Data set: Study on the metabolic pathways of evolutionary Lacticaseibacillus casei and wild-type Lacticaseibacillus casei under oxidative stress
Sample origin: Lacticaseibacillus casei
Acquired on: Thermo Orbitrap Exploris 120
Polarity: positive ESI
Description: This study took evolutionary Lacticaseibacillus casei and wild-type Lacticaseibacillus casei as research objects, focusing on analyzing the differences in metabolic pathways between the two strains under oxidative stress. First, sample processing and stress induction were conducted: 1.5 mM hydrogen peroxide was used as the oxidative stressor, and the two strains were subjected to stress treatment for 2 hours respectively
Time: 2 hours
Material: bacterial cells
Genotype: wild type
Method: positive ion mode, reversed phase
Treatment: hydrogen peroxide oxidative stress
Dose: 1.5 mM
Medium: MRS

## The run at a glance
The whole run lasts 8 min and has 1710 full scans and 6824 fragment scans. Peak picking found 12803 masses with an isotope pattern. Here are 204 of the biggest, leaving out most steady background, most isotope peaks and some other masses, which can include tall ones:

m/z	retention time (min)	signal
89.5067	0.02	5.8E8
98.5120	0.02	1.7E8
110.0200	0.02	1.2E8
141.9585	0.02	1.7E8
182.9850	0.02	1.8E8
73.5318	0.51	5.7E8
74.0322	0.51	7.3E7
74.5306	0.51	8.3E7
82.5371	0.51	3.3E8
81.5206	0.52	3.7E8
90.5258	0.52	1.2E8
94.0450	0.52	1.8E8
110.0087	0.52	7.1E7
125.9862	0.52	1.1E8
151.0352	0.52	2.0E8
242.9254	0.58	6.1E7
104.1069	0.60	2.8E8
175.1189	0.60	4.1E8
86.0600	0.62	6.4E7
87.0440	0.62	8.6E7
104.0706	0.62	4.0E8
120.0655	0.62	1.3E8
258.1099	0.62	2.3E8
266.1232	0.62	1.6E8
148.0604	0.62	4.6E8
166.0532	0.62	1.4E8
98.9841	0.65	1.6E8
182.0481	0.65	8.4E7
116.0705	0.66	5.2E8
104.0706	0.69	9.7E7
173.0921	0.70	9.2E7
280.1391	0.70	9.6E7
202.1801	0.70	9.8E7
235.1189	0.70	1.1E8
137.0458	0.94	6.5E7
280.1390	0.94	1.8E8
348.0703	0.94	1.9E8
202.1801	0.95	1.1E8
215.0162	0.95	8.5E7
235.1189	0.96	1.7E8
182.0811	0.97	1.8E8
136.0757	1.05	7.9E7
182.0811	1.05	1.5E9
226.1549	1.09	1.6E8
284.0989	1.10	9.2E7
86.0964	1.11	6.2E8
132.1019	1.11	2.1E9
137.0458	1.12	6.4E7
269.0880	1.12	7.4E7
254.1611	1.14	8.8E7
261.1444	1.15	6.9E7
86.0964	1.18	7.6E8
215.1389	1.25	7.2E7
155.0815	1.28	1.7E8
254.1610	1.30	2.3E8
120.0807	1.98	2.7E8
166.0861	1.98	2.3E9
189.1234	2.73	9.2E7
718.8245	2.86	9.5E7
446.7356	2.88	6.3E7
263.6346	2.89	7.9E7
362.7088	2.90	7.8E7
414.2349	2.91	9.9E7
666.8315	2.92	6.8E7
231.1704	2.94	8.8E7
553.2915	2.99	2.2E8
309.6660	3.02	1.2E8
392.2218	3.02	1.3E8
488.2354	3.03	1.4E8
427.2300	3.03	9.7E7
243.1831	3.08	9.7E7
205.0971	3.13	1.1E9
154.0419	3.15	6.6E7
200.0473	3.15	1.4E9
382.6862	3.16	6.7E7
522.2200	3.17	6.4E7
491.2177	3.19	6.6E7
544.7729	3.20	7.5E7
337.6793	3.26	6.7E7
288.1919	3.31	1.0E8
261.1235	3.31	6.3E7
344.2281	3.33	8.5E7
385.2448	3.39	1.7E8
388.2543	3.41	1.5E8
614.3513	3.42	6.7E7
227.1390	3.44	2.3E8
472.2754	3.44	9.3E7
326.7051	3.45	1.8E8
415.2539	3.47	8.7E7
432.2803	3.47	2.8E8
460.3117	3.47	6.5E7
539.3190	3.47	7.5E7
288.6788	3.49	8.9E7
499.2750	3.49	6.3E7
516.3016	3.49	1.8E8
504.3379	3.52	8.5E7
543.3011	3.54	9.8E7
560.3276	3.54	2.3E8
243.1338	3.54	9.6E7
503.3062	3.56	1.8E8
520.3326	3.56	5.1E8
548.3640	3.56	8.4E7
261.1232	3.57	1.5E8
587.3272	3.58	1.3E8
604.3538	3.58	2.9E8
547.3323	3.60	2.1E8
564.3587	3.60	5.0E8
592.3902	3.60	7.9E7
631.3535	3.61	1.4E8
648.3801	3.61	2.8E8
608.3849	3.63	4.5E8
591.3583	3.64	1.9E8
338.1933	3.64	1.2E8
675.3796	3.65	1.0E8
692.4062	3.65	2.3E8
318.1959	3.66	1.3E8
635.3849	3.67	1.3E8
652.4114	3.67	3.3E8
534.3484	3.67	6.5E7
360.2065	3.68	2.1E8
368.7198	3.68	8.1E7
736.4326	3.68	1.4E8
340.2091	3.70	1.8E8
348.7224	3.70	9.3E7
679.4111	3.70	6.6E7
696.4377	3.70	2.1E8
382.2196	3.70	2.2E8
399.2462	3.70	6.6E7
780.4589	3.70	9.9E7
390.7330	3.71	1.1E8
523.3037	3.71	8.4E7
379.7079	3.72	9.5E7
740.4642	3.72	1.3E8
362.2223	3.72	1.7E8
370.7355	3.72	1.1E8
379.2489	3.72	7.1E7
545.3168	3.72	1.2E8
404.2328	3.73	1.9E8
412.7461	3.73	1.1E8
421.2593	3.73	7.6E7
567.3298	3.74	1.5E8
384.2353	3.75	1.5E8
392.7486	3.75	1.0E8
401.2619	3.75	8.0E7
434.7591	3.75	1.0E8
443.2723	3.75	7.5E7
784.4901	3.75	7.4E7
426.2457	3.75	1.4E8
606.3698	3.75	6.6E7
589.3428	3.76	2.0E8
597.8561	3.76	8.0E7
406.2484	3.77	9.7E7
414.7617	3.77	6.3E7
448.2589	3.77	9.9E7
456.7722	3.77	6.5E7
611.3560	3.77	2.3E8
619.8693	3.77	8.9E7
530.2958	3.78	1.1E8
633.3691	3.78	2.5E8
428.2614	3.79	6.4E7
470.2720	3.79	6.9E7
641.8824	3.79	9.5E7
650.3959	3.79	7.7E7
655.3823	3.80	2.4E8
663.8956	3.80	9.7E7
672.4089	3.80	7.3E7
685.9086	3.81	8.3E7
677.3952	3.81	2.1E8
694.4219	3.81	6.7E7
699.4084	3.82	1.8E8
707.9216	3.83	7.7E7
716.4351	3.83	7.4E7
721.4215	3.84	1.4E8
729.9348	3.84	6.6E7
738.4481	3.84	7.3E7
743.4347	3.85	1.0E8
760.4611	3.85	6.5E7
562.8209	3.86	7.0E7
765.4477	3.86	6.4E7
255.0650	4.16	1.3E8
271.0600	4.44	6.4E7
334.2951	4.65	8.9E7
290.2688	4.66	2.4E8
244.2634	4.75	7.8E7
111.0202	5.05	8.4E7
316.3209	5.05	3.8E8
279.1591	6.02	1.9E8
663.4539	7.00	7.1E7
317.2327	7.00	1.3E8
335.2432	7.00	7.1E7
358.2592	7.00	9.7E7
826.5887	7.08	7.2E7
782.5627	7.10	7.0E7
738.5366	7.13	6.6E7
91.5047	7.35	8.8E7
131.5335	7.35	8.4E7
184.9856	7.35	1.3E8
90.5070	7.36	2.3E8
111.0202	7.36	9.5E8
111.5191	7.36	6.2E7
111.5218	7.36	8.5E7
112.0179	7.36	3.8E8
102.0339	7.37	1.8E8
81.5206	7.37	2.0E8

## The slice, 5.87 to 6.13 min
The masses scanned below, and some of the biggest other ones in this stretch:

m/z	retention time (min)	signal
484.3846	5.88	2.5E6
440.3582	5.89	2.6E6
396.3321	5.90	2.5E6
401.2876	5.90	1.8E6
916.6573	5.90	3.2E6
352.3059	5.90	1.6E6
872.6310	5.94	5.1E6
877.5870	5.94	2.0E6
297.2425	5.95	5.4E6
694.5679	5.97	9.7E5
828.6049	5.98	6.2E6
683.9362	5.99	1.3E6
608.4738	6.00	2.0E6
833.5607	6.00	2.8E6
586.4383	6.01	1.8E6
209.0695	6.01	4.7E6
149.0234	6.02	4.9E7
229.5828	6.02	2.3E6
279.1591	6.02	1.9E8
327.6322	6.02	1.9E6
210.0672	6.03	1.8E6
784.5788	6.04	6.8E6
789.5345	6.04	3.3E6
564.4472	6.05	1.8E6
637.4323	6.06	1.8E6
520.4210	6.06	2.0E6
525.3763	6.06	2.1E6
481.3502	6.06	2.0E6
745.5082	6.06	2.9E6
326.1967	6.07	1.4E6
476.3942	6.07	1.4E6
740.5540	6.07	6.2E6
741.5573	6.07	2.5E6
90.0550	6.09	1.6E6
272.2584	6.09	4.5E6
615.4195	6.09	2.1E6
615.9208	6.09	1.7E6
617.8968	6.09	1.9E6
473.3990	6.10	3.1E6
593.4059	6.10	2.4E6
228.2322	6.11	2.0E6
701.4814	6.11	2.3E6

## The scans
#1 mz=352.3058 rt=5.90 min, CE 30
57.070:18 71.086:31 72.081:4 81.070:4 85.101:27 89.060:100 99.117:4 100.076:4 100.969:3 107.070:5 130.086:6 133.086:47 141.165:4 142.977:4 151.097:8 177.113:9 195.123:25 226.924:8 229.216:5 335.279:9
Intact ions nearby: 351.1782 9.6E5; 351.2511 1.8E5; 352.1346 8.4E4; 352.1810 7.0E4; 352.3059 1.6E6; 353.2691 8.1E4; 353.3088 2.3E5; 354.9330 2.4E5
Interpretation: Likely formula C18H38O5 ([M+NH4]+, ion C18H42NO5+). Likely class: Organooxygen compounds.
Chance of each structure for C18H38O5 [M+NH4]+:
  2-[2-[2-(2-decoxyethoxy)ethoxy]ethoxy]ethanol, CCCCCCCCCCOCCOCCOCCOCCO 37%
  2-[2-[2-[2-(8-methylnonoxy)ethoxy]ethoxy]ethoxy]ethanol, CC(C)CCCCCCCOCCOCCOCCOCCO 5%
  not listed 58%
Peak assignments:
  57.070: C4H9+
  71.086: C5H11+
  81.070: C6H9+
  85.101: C6H13+
  99.117: C7H15+
  107.070: C4H11O3+
  151.097: C6H15O4+
  195.123: C8H19O5+ loss of C10H23N
  335.279: C18H39O5+ loss of NH3

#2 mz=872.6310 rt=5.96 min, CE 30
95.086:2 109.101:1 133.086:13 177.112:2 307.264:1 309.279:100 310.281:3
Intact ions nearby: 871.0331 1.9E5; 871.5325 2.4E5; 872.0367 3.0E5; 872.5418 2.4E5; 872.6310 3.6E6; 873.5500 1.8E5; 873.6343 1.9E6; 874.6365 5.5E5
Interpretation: Likely formula C44H86O15 ([M+NH4]+, ion C44H90NO15+).
Chance of each structure for C44H86O15 [M+NH4]+:
  CCCCCCCCC=CCCCCCCCC(=O)OCCOCCOCCOCCOCCOCCOCCOCCOCCOCCOCCOCCOCCO (in silico) 20%
  not listed 80%
Peak assignments:
  133.086: C6H13O3+
  309.279: C20H37O2+

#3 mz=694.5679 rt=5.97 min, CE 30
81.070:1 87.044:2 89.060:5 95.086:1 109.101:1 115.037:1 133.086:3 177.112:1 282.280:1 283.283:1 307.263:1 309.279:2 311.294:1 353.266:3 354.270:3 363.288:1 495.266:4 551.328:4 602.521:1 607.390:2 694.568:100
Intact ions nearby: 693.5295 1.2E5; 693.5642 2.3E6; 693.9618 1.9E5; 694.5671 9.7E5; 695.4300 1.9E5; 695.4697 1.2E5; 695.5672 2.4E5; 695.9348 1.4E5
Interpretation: Best ion formula, uncertain: C40H78NaO7+. What was isolated is the M+1 isotope of that ion.

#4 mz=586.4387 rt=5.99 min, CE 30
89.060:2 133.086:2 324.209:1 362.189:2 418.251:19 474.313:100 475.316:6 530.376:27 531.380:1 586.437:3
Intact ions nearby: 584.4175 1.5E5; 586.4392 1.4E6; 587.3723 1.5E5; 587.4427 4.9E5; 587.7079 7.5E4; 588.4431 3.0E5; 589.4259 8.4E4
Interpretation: Likely formula C36H60NO3P ([M+H]+, ion C36H61NO3P+). Likely class: Benzene and substituted derivatives.
Chance of each structure for C36H60NO3P [M+H]+:
  CCCCN(CCCC)P(=O)(Oc1ccc(C(C)(C)C)cc1C(C)(C)C)Oc1ccc(C(C)(C)C)cc1C(C)(C)C (in silico) 11%
  CC(C)(C)c1cc(C(C)(C)C)c(OP(N)(=O)Oc2c(C(C)(C)C)cc(C(C)(C)C)cc2C(C)(C)C)c(C(C)(C)C)c1 (in silico) 3%
  not listed 86%
Peak assignments:
  418.251: C24H37NO3P+ loss of C12H24
  474.313: C28H45NO3P+ loss of C8H16
  530.376: C32H53NO3P+ loss of C4H8
  586.437: precursor

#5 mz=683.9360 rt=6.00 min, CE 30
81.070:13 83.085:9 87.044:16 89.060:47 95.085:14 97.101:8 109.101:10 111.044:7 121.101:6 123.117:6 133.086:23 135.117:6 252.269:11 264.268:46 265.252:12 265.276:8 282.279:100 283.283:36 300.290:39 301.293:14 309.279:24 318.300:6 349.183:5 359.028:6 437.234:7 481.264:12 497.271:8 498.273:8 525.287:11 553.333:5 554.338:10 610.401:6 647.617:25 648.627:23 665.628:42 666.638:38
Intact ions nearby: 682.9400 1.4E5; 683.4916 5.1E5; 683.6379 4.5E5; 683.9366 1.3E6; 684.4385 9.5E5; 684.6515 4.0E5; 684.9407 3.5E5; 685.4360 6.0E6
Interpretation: Fragments with one fitting formula: 135.117 C10H15+, 133.086 C6H13O3+, 123.117 C9H15+, 121.101 C9H13+, 111.044 C6H7O2+, 109.101 C8H13+, 97.101 C7H13+, 95.085 C7H11+, 89.060 C4H9O2+, 87.044 C4H7O2+, 83.085 C6H11+, 81.070 C6H9+. Often a marker: 133.086 (polyethylene glycol unit), 89.060 (polyethylene glycol unit); isomers are possible. No formula scored well. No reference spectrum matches. The spectrum may be mixed.

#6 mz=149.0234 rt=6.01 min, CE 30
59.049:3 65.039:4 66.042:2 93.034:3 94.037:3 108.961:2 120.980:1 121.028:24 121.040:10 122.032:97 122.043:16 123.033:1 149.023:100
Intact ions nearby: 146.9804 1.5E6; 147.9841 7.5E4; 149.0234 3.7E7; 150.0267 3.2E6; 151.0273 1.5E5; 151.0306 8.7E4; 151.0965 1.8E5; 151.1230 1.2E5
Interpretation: Best ion formula, uncertain: C8H5O3+. May be an in-source fragment.

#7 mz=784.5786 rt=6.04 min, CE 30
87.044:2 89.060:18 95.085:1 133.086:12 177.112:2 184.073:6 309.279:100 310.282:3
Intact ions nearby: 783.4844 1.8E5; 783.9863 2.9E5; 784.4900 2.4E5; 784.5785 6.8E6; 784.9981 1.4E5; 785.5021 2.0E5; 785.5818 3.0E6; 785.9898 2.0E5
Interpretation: Likely formula C40H78O13 ([M+NH4]+, ion C40H82NO13+).
Chance of each structure for C40H78O13 [M+NH4]+:
  CCCCCCCCC=CCCCCCCCC(=O)OCCOCCOCCOCCOCCOCCOCCOCCOCCOCCOCCO (in silico) 20%
  not listed 80%
Peak assignments:
  89.060: C4H9O2+
  133.086: C6H13O3+
  309.279: C20H37O2+

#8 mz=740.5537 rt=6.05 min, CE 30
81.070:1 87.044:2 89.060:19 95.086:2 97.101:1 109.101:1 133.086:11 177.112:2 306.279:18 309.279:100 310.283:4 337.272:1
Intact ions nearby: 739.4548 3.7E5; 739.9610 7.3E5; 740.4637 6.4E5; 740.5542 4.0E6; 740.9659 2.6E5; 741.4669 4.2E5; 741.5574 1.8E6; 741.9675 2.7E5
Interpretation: Likely formula C38H74O12 ([M+NH4]+, ion C38H78NO12+). Likely class: Fatty Acyls.
Chance of each structure for C38H74O12 [M+NH4]+:
  CCCCCCCCC=CCCCCCCCC(=O)OCCOCCOCCOCCOCCOCCOCCOCCOCCOCCO (in silico) 22%
  not listed 78%
Peak assignments:
  89.060: C4H9O2+
  133.086: C6H13O3+
  306.279: C20H36NO+
  309.279: C20H37O2+

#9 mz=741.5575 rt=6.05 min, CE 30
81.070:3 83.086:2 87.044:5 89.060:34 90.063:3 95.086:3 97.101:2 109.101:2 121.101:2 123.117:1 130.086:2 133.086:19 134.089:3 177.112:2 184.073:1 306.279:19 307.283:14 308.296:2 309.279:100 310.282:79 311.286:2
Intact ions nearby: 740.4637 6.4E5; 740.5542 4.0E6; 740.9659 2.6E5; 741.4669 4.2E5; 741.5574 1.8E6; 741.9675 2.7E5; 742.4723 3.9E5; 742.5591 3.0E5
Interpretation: Likely formula C38H74O12 ([M+NH4]+, ion C38H78NO12+). What was isolated is the M+1 isotope of that ion.

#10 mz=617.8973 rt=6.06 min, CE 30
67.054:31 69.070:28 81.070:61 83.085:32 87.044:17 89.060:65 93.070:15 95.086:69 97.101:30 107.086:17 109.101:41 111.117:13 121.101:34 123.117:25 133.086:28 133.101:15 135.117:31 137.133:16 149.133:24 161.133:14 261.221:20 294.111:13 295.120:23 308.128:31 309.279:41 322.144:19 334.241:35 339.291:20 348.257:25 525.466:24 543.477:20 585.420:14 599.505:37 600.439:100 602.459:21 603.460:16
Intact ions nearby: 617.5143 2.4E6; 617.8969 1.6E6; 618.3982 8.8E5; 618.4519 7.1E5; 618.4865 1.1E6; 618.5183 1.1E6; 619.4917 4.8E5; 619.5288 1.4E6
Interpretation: Fragments with one fitting formula: 149.133 C11H17+, 137.133 C10H17+, 135.117 C10H15+, 133.101 C10H13+, 133.086 C6H13O3+, 123.117 C9H15+, 121.101 C9H13+, 111.117 C8H15+, 109.101 C8H13+, 107.086 C8H11+, 97.101 C7H13+, 95.086 C7H11+, 93.070 C7H9+, 89.060 C4H9O2+, 87.044 C4H7O2+, 83.085 C6H11+, 81.070 C6H9+, 69.070 C5H9+, 67.054 C5H7+. Often a marker: 133.086 (polyethylene glycol unit), 89.060 (polyethylene glycol unit); isomers are possible. No formula scored well. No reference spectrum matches. The spectrum may be mixed.

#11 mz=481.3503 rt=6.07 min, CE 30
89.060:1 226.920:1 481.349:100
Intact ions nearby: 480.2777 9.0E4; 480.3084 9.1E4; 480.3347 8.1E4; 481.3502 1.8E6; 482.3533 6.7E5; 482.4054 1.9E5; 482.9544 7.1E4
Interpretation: Likely formula C26H50O6 ([M+Na]+, ion C26H50NaO6+). Another ion of the same compound would help confirm this.

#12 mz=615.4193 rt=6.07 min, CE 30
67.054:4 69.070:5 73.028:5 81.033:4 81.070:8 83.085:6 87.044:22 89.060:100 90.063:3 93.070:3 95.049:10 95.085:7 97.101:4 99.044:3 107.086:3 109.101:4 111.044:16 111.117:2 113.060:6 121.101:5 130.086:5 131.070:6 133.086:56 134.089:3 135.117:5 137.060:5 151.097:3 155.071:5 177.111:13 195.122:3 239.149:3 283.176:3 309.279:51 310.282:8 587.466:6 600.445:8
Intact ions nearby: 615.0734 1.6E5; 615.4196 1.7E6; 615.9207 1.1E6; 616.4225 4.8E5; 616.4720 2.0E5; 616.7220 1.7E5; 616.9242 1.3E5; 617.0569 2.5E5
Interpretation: Fragments with one fitting formula: 155.071 C8H11O3+, 137.060 C8H9O2+, 135.117 C10H15+, 133.086 C6H13O3+, 131.070 C6H11O3+, 113.060 C6H9O2+, 111.044 C6H7O2+, 95.085 C7H11+, 95.049 C6H7O+, 89.060 C4H9O2+, 87.044 C4H7O2+, 83.085 C6H11+, 81.070 C6H9+, 73.028 C3H5O2+, 69.070 C5H9+. Often a marker: 133.086 (polyethylene glycol unit), 89.060 (polyethylene glycol unit); isomers are possible. No formula scored well. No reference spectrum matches.

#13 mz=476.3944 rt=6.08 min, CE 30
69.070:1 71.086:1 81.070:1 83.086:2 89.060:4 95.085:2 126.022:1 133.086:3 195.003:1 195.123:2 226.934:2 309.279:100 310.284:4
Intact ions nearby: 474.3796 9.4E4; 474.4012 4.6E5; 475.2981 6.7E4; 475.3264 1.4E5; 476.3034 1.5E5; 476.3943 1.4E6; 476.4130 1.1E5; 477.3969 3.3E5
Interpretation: Appears at about the same time as scan 11, and the two masses fit one molecule, C26H50O6, as [M+Na]+ there and [M+NH4]+ here. The ion is then C26H54NO6+.

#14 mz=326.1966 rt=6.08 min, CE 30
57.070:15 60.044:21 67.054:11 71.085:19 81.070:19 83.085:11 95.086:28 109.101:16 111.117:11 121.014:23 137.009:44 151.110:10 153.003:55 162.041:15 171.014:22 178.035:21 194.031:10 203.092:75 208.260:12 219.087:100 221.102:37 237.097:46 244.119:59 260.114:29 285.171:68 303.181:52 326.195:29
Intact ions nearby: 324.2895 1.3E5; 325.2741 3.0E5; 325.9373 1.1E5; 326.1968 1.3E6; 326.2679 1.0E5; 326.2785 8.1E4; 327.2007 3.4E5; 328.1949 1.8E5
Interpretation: Fragments with one fitting formula: 162.041 C6H4N5O+, 111.117 C8H15+, 95.086 C7H11+, 83.085 C6H11+, 81.070 C6H9+, 71.085 C5H11+, 67.054 C5H7+, 60.044 C2H6NO+, 57.070 C4H9+. No formula scored well. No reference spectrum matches.

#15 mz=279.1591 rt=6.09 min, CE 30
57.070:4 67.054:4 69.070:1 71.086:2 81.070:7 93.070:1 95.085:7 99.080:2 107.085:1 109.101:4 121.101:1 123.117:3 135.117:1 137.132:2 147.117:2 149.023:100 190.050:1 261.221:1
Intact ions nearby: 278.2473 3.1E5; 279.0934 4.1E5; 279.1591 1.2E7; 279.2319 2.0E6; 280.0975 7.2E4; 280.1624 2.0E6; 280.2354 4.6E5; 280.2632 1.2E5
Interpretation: C16H22O4, [M+H]+: Dibutyl phthalate or an isomer (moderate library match). CCCCOC(=O)c1ccccc1C(=O)OCCCC.
Peak assignments:
  57.070: C4H9+
  67.054: C5H7+
  69.070: C5H9+
  81.070: C6H9+ loss of C10H14O4
  95.085: C7H11+ loss of C9H12O4
  109.101: C8H13+ loss of C8H10O4
  121.101: C9H13+ loss of C7H10O4
  123.117: C9H15+ loss of C7H8O4
  135.117: C10H15+ loss of C6H8O4
  149.023: C8H5O3+ loss of C8H18O

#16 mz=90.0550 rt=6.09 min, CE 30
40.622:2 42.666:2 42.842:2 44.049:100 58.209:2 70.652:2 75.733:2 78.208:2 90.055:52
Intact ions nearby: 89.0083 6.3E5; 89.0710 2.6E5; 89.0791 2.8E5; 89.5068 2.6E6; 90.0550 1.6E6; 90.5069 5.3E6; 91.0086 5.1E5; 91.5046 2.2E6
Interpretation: Likely formula C3H7NO2 ([M+H]+, ion C3H8NO2+). This scan alone may not settle the call. The spectrum may be mixed.
Chance of each structure for C3H7NO2 [M+H]+:
  Alanine, CC(N)C(=O)O 46%
  Sarcosine, CNCC(=O)O 12%
  not listed 42%
Peak assignments:
  44.049: C2H6N+ loss of CH2O2
  90.055: precursor

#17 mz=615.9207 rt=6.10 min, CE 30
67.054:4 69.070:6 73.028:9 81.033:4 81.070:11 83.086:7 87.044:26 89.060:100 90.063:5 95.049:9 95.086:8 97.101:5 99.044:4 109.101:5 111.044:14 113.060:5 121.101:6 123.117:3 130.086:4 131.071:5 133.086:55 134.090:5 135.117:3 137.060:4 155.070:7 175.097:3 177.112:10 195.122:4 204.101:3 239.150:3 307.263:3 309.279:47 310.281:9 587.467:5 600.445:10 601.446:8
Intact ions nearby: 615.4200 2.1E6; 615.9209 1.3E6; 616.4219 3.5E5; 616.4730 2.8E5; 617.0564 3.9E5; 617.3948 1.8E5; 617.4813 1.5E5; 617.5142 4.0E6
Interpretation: Fragments with one fitting formula: 155.070 C8H11O3+, 133.086 C6H13O3+, 131.071 C6H11O3+, 121.101 C9H13+, 113.060 C6H9O2+, 111.044 C6H7O2+, 109.101 C8H13+, 95.086 C7H11+, 95.049 C6H7O+, 89.060 C4H9O2+, 87.044 C4H7O2+, 83.086 C6H11+, 81.070 C6H9+, 73.028 C3H5O2+, 69.070 C5H9+. Often a marker: 133.086 (polyethylene glycol unit), 89.060 (polyethylene glycol unit); isomers are possible. No formula scored well. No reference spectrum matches. The spectrum may be mixed.

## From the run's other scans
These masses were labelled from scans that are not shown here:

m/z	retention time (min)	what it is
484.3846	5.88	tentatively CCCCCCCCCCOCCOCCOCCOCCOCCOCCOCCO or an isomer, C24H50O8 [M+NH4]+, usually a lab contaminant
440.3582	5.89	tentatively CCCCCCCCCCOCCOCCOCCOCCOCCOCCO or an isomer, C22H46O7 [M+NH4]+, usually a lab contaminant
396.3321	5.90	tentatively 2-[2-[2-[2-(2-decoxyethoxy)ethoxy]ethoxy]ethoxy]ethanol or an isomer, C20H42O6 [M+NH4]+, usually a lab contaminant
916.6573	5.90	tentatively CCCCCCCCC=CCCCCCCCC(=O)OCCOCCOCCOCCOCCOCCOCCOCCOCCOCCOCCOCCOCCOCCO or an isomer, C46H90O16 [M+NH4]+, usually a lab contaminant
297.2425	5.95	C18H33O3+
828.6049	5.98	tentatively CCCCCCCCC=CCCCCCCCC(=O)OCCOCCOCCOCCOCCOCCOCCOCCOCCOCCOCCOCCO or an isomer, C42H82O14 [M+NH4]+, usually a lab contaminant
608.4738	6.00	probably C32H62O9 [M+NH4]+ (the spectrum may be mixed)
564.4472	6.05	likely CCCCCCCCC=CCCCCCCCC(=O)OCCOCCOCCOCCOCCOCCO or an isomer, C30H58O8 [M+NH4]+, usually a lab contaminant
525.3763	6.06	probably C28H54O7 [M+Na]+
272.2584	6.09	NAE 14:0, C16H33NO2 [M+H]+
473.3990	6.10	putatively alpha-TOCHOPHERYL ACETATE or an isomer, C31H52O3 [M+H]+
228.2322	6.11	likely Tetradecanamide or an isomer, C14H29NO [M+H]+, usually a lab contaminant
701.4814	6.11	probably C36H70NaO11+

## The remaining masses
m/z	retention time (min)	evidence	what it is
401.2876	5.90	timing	probably [M+Na]+ of the molecule that gives 396.3321 (C20H42O6), usually a lab contaminant
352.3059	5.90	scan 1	probably C18H38O5 [M+NH4]+
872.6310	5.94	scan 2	probably C44H86O15 [M+NH4]+
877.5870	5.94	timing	probably [M+Na]+ of the molecule that gives 872.6310 (C44H86O15)
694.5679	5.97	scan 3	perhaps an isotope peak of C40H78NaO7+
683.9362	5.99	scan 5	no label
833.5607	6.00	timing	probably [M+Na]+ of the molecule that gives 828.6049 (C42H82O14), usually a lab contaminant
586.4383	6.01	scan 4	probably C36H60NO3P [M+H]+
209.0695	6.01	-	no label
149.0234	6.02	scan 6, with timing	C8H5O3+, probably an in-source fragment of the molecule that gives 279.1591 (tentatively Dibutyl phthalate or an isomer), usually a lab contaminant
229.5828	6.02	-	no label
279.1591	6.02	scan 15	tentatively Dibutyl phthalate or an isomer, C16H22O4 [M+H]+, usually a lab contaminant
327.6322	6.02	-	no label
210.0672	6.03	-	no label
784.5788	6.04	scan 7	probably C40H78O13 [M+NH4]+
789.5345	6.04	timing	probably [M+Na]+ of the molecule that gives 784.5788 (C40H78O13)
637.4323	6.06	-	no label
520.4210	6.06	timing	probably [M+NH4]+ of the molecule that gives 525.3763 (C28H54O7)
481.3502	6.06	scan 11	probably C26H50O6 [M+Na]+
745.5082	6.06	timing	probably [M+Na]+ of the molecule that gives 740.5540 (C38H74O12)
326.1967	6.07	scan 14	no label
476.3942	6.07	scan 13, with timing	probably [M+NH4]+ of the molecule that gives 481.3502 (C26H50O6)
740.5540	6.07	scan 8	probably C38H74O12 [M+NH4]+
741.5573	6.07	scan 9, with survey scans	probably an isotope peak of 740.5540
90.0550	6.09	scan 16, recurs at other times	probably C3H7NO2 [M+H]+ (the spectrum may be mixed) (perhaps background, or a peak's tail)
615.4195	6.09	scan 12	no label
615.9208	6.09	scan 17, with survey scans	probably an isotope peak of 615.4195
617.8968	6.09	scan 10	no label
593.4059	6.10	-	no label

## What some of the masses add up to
- At 5.90 min, 2 masses probably come from one molecule, tentatively 2-[2-[2-[2-(2-decoxyethoxy)ethoxy]ethoxy]ethoxy]ethanol or an isomer (C20H42O6), usually a lab contaminant: 396.3321 [M+NH4]+ and 401.2876 [M+Na]+.
- At 5.94 min, 2 masses probably come from one molecule, C44H86O15: 872.6310 [M+NH4]+ and 877.5870 [M+Na]+.
- At 5.98 min, 2 masses probably come from one molecule, tentatively CCCCCCCCC=CCCCCCCCC(=O)OCCOCCOCCOCCOCCOCCOCCOCCOCCOCCOCCOCCO or an isomer (C42H82O14), usually a lab contaminant: 828.6049 [M+NH4]+ and 833.5607 [M+Na]+.
- At 6.02 min, 2 masses probably come from one molecule, tentatively Dibutyl phthalate or an isomer (C16H22O4), usually a lab contaminant: 279.1591 [M+H]+ and 149.0234 fragment.
- At 6.04 min, 2 masses probably come from one molecule, C40H78O13: 784.5788 [M+NH4]+ and 789.5345 [M+Na]+.
- At 6.06 min, 2 masses probably come from one molecule, C28H54O7: 525.3763 [M+Na]+ and 520.4210 [M+NH4]+.
- At 6.06 min, 2 masses probably come from one molecule, C26H50O6: 481.3502 [M+Na]+ and 476.3942 [M+NH4]+.
- At 6.07 min, 2 masses probably come from one molecule, C38H74O12: 740.5540 [M+NH4]+ and 745.5082 [M+Na]+.